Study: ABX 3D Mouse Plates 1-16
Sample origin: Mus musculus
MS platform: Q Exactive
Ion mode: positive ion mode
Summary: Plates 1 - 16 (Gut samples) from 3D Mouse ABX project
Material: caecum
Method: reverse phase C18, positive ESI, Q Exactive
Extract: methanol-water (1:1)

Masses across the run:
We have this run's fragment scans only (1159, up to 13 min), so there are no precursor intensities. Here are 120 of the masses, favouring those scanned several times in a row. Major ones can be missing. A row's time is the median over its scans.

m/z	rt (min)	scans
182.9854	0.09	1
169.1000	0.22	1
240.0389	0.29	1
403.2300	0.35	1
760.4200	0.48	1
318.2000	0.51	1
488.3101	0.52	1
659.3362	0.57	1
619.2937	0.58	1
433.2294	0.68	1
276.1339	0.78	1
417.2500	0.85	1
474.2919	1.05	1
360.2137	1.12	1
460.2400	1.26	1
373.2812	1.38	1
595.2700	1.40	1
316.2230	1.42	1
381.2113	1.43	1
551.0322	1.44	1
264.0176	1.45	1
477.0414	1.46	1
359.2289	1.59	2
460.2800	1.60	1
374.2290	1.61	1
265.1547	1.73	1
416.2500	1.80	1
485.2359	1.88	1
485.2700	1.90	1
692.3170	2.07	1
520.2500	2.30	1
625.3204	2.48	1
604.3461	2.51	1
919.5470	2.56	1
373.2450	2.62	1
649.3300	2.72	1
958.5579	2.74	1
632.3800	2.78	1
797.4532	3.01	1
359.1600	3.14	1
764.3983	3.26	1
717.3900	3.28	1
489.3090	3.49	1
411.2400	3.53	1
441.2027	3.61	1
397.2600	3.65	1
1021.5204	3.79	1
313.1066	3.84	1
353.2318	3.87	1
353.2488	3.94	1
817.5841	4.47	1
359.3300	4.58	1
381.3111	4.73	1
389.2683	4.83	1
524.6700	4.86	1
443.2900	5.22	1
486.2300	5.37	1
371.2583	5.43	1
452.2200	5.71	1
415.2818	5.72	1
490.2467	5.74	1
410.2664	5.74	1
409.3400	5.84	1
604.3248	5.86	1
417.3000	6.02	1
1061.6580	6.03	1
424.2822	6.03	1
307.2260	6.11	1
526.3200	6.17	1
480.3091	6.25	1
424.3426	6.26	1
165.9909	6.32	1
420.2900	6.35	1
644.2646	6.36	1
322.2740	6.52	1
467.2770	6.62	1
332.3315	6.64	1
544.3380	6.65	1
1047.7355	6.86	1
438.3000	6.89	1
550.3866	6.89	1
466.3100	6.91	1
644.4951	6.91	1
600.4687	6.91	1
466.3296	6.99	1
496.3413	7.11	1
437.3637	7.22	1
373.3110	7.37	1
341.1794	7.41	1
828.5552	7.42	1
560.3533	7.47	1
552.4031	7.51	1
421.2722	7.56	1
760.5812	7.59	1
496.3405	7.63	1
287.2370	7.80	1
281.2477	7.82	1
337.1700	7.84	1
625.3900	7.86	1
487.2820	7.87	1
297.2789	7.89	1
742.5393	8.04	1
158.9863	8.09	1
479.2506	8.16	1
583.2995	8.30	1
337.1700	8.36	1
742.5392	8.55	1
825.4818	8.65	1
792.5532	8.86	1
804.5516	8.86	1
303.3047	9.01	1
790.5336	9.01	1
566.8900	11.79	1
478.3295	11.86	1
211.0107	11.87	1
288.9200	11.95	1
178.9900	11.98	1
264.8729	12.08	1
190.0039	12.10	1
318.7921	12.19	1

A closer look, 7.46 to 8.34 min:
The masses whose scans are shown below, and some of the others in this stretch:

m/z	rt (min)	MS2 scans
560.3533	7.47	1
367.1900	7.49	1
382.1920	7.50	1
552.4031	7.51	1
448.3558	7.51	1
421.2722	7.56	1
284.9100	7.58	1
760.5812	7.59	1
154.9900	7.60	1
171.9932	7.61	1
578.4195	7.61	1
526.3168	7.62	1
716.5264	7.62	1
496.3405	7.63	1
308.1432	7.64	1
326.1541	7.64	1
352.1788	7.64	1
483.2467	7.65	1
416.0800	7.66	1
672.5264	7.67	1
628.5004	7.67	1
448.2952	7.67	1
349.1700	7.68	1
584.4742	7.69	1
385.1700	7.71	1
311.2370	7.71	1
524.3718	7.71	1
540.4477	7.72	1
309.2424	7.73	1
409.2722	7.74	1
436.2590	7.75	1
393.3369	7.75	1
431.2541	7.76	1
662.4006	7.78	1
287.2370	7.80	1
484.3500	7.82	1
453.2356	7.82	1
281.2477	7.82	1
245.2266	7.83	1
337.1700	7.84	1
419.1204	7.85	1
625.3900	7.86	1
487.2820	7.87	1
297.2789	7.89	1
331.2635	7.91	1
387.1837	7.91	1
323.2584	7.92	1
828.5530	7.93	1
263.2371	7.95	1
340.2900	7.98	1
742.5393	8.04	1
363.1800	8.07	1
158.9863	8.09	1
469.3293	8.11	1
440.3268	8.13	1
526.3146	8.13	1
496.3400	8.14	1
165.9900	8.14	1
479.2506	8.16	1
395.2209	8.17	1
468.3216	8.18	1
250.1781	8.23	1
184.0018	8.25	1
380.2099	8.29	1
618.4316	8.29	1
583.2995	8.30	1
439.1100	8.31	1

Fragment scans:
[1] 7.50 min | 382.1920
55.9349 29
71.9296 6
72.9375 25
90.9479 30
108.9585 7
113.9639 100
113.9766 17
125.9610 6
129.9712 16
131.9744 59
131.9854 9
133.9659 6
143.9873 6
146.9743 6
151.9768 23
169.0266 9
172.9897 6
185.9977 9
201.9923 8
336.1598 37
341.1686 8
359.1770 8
Likely iron adduct ion: FeC18H34N2O3+.

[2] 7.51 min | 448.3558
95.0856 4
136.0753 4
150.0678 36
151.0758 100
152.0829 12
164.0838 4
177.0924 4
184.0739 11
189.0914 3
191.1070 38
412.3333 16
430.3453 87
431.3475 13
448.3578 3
Neutral losses: H2O to 430.3453. Formula candidates: C24H51NO4P+, score 0.33. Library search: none.

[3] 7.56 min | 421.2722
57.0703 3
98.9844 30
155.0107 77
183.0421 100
Tentative composition C21H42O6P+.
Peak assignments:
  183.0421 = C5H12O5P+
  155.0107 = C3H8O5P+
  98.9844 = H4O4P+

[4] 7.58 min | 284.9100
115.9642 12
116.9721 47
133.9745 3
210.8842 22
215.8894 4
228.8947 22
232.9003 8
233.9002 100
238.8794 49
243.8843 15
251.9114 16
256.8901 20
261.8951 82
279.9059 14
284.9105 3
Reads as inorganic or metal-containing ion.

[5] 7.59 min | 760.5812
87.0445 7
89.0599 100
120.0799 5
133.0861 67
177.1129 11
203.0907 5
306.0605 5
[M+NH4]+ of C38H78O13; a weak lead is CCCCCCCCCCCCCCOCCOCCOCCOCCOCCOCCOCCOCCOCCOCCOCCOCCO or something close to it. Class: Organooxygen compounds.
Peak assignments:
  203.0907 = C9H15O5+
  177.1129 = C8H17O4+
  133.0861 = C6H13O3+
  89.0599 = C4H9O2+
  87.0445 = C4H7O2+

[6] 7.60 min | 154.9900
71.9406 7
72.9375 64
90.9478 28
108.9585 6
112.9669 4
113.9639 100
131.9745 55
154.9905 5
Reads as inorganic or metal-containing ion.

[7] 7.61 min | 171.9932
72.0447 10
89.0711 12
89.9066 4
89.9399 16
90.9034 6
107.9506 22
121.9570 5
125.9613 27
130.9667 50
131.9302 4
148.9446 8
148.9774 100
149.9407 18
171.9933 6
Reads as inorganic or metal-containing ion.

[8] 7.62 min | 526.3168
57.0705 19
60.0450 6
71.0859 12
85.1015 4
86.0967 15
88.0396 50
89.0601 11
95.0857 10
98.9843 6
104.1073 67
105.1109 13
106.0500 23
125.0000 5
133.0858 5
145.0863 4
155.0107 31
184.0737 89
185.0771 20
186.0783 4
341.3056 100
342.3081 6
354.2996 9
Tentatively the lipid LPS 18:0 (C24H48NO9P, [M+H]+).
Peak assignments:
  354.2996 = C21H40NO3+ (loss of C3H9O6P)
  341.3056 = C21H41O3+ (loss of C3H8NO6P)
  184.0737 = C5H15NO4P+
  155.0107 = C3H8O5P+
  145.0863 = C7H13O3+
  133.0858 = C6H13O3+
  125.0000 = C2H6O4P+
  106.0500 = C3H8NO3+
  104.1073 = C5H14NO+
  98.9843 = H4O4P+
  95.0857 = C7H11+
  89.0601 = C4H9O2+
  88.0396 = C3H6NO2+
  86.0967 = C5H12N+
  71.0859 = C5H11+
  60.0450 = C2H6NO+
  57.0705 = C4H9+

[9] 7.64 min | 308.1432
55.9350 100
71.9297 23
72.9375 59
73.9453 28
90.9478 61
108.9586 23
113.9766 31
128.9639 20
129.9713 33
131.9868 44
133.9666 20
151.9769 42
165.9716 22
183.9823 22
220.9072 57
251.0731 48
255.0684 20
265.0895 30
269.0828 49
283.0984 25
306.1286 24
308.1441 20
Likely iron adduct ion: FeC16H28O2+.

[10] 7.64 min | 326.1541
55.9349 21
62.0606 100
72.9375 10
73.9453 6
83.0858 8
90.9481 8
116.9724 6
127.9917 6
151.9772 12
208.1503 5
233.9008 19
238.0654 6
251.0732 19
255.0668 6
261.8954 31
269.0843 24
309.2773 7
Low-mass fragments fit 83.0858 C6H11+, 62.0606 C2H8NO+. No confident formula. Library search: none.

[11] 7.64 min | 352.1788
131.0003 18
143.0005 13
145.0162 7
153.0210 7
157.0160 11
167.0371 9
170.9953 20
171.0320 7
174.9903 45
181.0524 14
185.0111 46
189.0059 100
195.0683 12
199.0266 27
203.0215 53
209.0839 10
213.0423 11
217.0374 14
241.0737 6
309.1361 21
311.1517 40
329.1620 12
Reads as metal adduct ion.

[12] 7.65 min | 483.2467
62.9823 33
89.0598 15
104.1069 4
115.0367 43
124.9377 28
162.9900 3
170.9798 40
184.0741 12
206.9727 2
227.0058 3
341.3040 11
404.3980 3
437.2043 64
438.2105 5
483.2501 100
Neutral losses: C2H6O to 437.2043. Low-mass fragments fit 104.1069 C5H14NO+, 89.0598 C4H9O2+. Possible markers: 89.0598 (polyethylene glycol unit). No confident formula. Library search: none.

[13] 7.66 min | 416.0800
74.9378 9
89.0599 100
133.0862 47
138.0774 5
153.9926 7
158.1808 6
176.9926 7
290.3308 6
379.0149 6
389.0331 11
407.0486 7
Low-mass fragments fit 133.0862 C6H13O3+, 89.0599 C4H9O2+. Possible markers: 133.0862 (polyethylene glycol unit), 89.0599 (polyethylene glycol unit). No confident formula. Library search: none.

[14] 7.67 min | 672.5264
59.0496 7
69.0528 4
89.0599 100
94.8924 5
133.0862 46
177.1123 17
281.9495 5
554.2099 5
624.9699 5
[M+NH4]+ of C34H70O11; a weak lead is CCCCCCCCCCCCCCOCCOCCOCCOCCOCCOCCOCCOCCOCCOCCO or something close to it.
Peak assignments:
  177.1123 = C8H17O4+
  133.0862 = C6H13O3+
  89.0599 = C4H9O2+
  59.0496 = C3H7O+

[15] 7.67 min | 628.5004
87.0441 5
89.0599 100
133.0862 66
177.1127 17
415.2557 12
[M+NH4]+ of C32H66O10; a weak lead is CCCCCCCCCCCCCCOCCOCCOCCOCCOCCOCCOCCOCCOCCO or something close to it. Class: Organooxygen compounds.
Peak assignments:
  415.2557 = C18H39O10+
  177.1127 = C8H17O4+
  133.0862 = C6H13O3+
  89.0599 = C4H9O2+
  87.0441 = C4H7O2+

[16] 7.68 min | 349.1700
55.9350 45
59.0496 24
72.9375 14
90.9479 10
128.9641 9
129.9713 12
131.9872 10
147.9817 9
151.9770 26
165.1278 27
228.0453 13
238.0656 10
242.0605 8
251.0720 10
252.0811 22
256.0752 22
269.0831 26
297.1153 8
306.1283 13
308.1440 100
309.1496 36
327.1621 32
Likely iron adduct ion: FeC18H31NO2+.

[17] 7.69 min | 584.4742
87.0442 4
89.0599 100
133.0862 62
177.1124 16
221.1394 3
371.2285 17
[M+NH4]+ of C30H62O9; a weak lead is CCCCCCCCCCCCCCOCCOCCOCCOCCOCCOCCOCCOCCO or something close to it.
Peak assignments:
  371.2285 = C16H35O9+
  177.1124 = C8H17O4+
  133.0862 = C6H13O3+
  89.0599 = C4H9O2+

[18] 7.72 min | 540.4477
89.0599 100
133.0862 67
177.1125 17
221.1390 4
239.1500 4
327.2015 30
[M+NH4]+ of C28H58O8; a weak lead is CCCCCCCCCCCCCCOCCOCCOCCOCCOCCOCCOCCO or something close to it.
Peak assignments:
  327.2015 = C14H31O8+

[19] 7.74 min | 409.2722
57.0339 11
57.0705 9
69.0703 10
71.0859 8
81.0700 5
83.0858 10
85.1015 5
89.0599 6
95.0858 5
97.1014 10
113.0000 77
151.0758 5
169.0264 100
C20H42O6P+; most likely C20H41O6P as [M+H]+. No structure assigned.
Chance of each structure for C20H41O6P [M+H]+:
  CCCCCCCCCCCCCCCC1OCC(COP(=O)(O)OC)O1 (in silico) (0.19)
  something else (0.81)
Peak assignments:
  169.0264 = C4H10O5P+
  151.0758 = C9H11O2+
  113.0000 = CH6O4P+
  97.1014 = C7H13+
  95.0858 = C7H11+
  89.0599 = C4H9O2+
  85.1015 = C6H13+
  83.0858 = C6H11+
  81.0700 = C6H9+
  71.0859 = C5H11+
  69.0703 = C5H9+
  57.0705 = C4H9+
  57.0339 = C3H5O+

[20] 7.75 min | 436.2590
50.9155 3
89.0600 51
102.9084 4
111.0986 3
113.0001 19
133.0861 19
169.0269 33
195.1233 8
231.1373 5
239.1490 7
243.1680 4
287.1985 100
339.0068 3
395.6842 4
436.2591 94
Low-mass fragments fit 133.0861 C6H13O3+, 89.0600 C4H9O2+. Possible markers: 133.0861 (polyethylene glycol unit), 89.0600 (polyethylene glycol unit). No confident formula. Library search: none.

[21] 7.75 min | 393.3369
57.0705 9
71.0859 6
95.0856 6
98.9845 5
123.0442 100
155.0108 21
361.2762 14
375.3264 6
C25H45O3+; most likely C25H44O3 as [M+H]+. No structure assigned.
Chance of each structure for C25H44O3 [M+H]+:
  Miaolinolide, C=C1OC(=O)C(=CCCCCCCCCCCCCCCCCCCC)C1O (0.06)
  [3,4-di(nonoxy)phenyl]methanol, CCCCCCCCCOc1ccc(CO)cc1OCCCCCCCCC (0.04)
  something else (0.90)
Peak assignments:
  375.3264 = C25H43O2+ (loss of H2O)
  123.0442 = C7H7O2+
  95.0856 = C7H11+
  71.0859 = C5H11+
  57.0705 = C4H9+

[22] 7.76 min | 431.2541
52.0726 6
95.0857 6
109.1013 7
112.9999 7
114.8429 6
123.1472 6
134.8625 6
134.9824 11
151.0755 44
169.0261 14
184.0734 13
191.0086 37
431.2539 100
Appears at about the same time as scan 19, and together they fit one molecule, C20H41O6P, as [M+H]+ there and [M+Na]+ here. Without that clue: Tentative composition C24H35N2O5+. A better scan would help confirm this.
Peak assignments:
  431.2539 = C24H35N2O5+ precursor
  151.0755 = C9H11O2+
  109.1013 = C8H13+
  95.0857 = C7H11+

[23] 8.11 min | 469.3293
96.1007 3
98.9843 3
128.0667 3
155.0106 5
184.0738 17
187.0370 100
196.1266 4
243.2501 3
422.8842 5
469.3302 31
Tentative composition C28H46NaO4+. A better scan would help confirm this.
Peak assignments:
  469.3302 = C28H46NaO4+ precursor
  187.0370 = C9H8NaO3+

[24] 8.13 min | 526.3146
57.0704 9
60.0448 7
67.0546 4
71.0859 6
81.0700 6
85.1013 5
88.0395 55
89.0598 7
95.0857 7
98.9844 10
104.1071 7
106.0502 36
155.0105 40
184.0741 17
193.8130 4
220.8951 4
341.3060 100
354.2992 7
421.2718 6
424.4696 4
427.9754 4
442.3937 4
Tentatively the lipid LPS 18:0 (C24H48NO9P, [M+H]+).
Peak assignments:
  421.2718 = C21H42O6P+ (loss of C3H7NO3)
  354.2992 = C21H40NO3+ (loss of C3H9O6P)
  341.3060 = C21H41O3+ (loss of C3H8NO6P)
  184.0741 = C5H15NO4P+
  155.0105 = C3H8O5P+
  106.0502 = C3H8NO3+
  104.1071 = C5H14NO+
  98.9844 = H4O4P+
  95.0857 = C7H11+
  89.0598 = C4H9O2+
  88.0395 = C3H6NO2+
  85.1013 = C6H13+
  81.0700 = C6H9+
  71.0859 = C5H11+
  67.0546 = C5H7+
  60.0448 = C2H6NO+
  57.0704 = C4H9+

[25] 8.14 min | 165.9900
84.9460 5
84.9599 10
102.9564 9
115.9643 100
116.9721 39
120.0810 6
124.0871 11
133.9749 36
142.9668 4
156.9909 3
Reads as inorganic or metal-containing ion.

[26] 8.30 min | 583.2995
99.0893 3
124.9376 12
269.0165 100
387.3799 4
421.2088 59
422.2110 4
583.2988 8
Formula candidates: C25H48N2O11P+, score 0.44; C30H44N2NaO8+, score 0.26. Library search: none.

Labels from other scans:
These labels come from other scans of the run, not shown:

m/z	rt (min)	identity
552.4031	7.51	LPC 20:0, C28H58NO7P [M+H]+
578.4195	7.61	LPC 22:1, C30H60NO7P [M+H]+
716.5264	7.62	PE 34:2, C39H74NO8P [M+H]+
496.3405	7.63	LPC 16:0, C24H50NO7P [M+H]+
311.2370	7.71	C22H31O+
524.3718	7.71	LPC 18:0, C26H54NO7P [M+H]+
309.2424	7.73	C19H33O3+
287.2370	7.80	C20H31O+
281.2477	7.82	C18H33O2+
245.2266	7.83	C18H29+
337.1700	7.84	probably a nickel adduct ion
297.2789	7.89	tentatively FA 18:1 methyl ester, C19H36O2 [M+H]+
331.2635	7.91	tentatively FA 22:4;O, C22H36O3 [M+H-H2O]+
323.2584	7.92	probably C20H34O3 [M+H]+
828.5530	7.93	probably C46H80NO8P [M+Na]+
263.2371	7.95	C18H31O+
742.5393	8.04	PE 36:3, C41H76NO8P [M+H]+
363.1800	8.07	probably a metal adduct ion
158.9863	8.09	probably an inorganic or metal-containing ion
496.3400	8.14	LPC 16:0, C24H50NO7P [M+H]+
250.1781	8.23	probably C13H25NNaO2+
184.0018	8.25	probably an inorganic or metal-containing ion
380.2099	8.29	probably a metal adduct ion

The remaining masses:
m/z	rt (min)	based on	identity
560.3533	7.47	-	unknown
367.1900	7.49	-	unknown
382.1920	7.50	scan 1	probably an iron adduct ion
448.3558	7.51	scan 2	unknown
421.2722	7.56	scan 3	tentatively C21H42O6P+
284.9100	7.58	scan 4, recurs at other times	probably an inorganic or metal-containing ion (perhaps background, or a peak's tail)
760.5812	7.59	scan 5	tentatively CCCCCCCCCCCCCCOCCOCCOCCOCCOCCOCCOCCOCCOCCOCCOCCOCCO or an isomer, C38H78O13 [M+NH4]+, usually a lab contaminant
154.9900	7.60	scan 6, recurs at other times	probably an inorganic or metal-containing ion (perhaps background, or a peak's tail)
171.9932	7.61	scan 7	probably an inorganic or metal-containing ion
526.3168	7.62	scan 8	tentatively LPS 18:0, C24H48NO9P [M+H]+
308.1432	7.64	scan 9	probably an iron adduct ion
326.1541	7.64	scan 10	unknown
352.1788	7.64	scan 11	probably a metal adduct ion
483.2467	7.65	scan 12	unknown
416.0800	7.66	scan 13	unknown
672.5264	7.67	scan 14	tentatively CCCCCCCCCCCCCCOCCOCCOCCOCCOCCOCCOCCOCCOCCOCCO or an isomer, C34H70O11 [M+NH4]+, usually a lab contaminant
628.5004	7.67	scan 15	tentatively CCCCCCCCCCCCCCOCCOCCOCCOCCOCCOCCOCCOCCOCCO or an isomer, C32H66O10 [M+NH4]+, usually a lab contaminant
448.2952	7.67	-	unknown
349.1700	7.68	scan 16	probably an iron adduct ion
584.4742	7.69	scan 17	tentatively CCCCCCCCCCCCCCOCCOCCOCCOCCOCCOCCOCCOCCO or an isomer, C30H62O9 [M+NH4]+, usually a lab contaminant
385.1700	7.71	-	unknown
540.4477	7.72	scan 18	tentatively CCCCCCCCCCCCCCOCCOCCOCCOCCOCCOCCOCCO or an isomer, C28H58O8 [M+NH4]+, usually a lab contaminant
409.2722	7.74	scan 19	probably C20H41O6P [M+H]+
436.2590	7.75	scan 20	unknown
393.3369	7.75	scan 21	probably C25H44O3 [M+H]+
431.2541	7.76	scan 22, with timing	tentatively C24H35N2O5+, though it may just be [M+Na]+ of the molecule that gives 409.2722 (C20H41O6P)
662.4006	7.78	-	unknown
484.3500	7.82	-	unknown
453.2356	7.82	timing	probably [M+2Na-H]+ of the molecule that gives 409.2722 (C20H41O6P)
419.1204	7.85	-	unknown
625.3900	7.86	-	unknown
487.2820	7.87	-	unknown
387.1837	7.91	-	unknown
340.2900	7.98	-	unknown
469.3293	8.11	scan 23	tentatively C28H46NaO4+
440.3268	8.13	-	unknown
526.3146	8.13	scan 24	tentatively LPS 18:0, C24H48NO9P [M+H]+
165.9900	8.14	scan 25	probably an inorganic or metal-containing ion
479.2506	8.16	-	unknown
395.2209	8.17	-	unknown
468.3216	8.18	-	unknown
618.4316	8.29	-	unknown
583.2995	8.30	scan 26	unknown
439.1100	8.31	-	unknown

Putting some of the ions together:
- At 7.74 min, 2 masses probably come from one molecule, C20H41O6P: 409.2722 [M+H]+ and 453.2356 [M+2Na-H]+.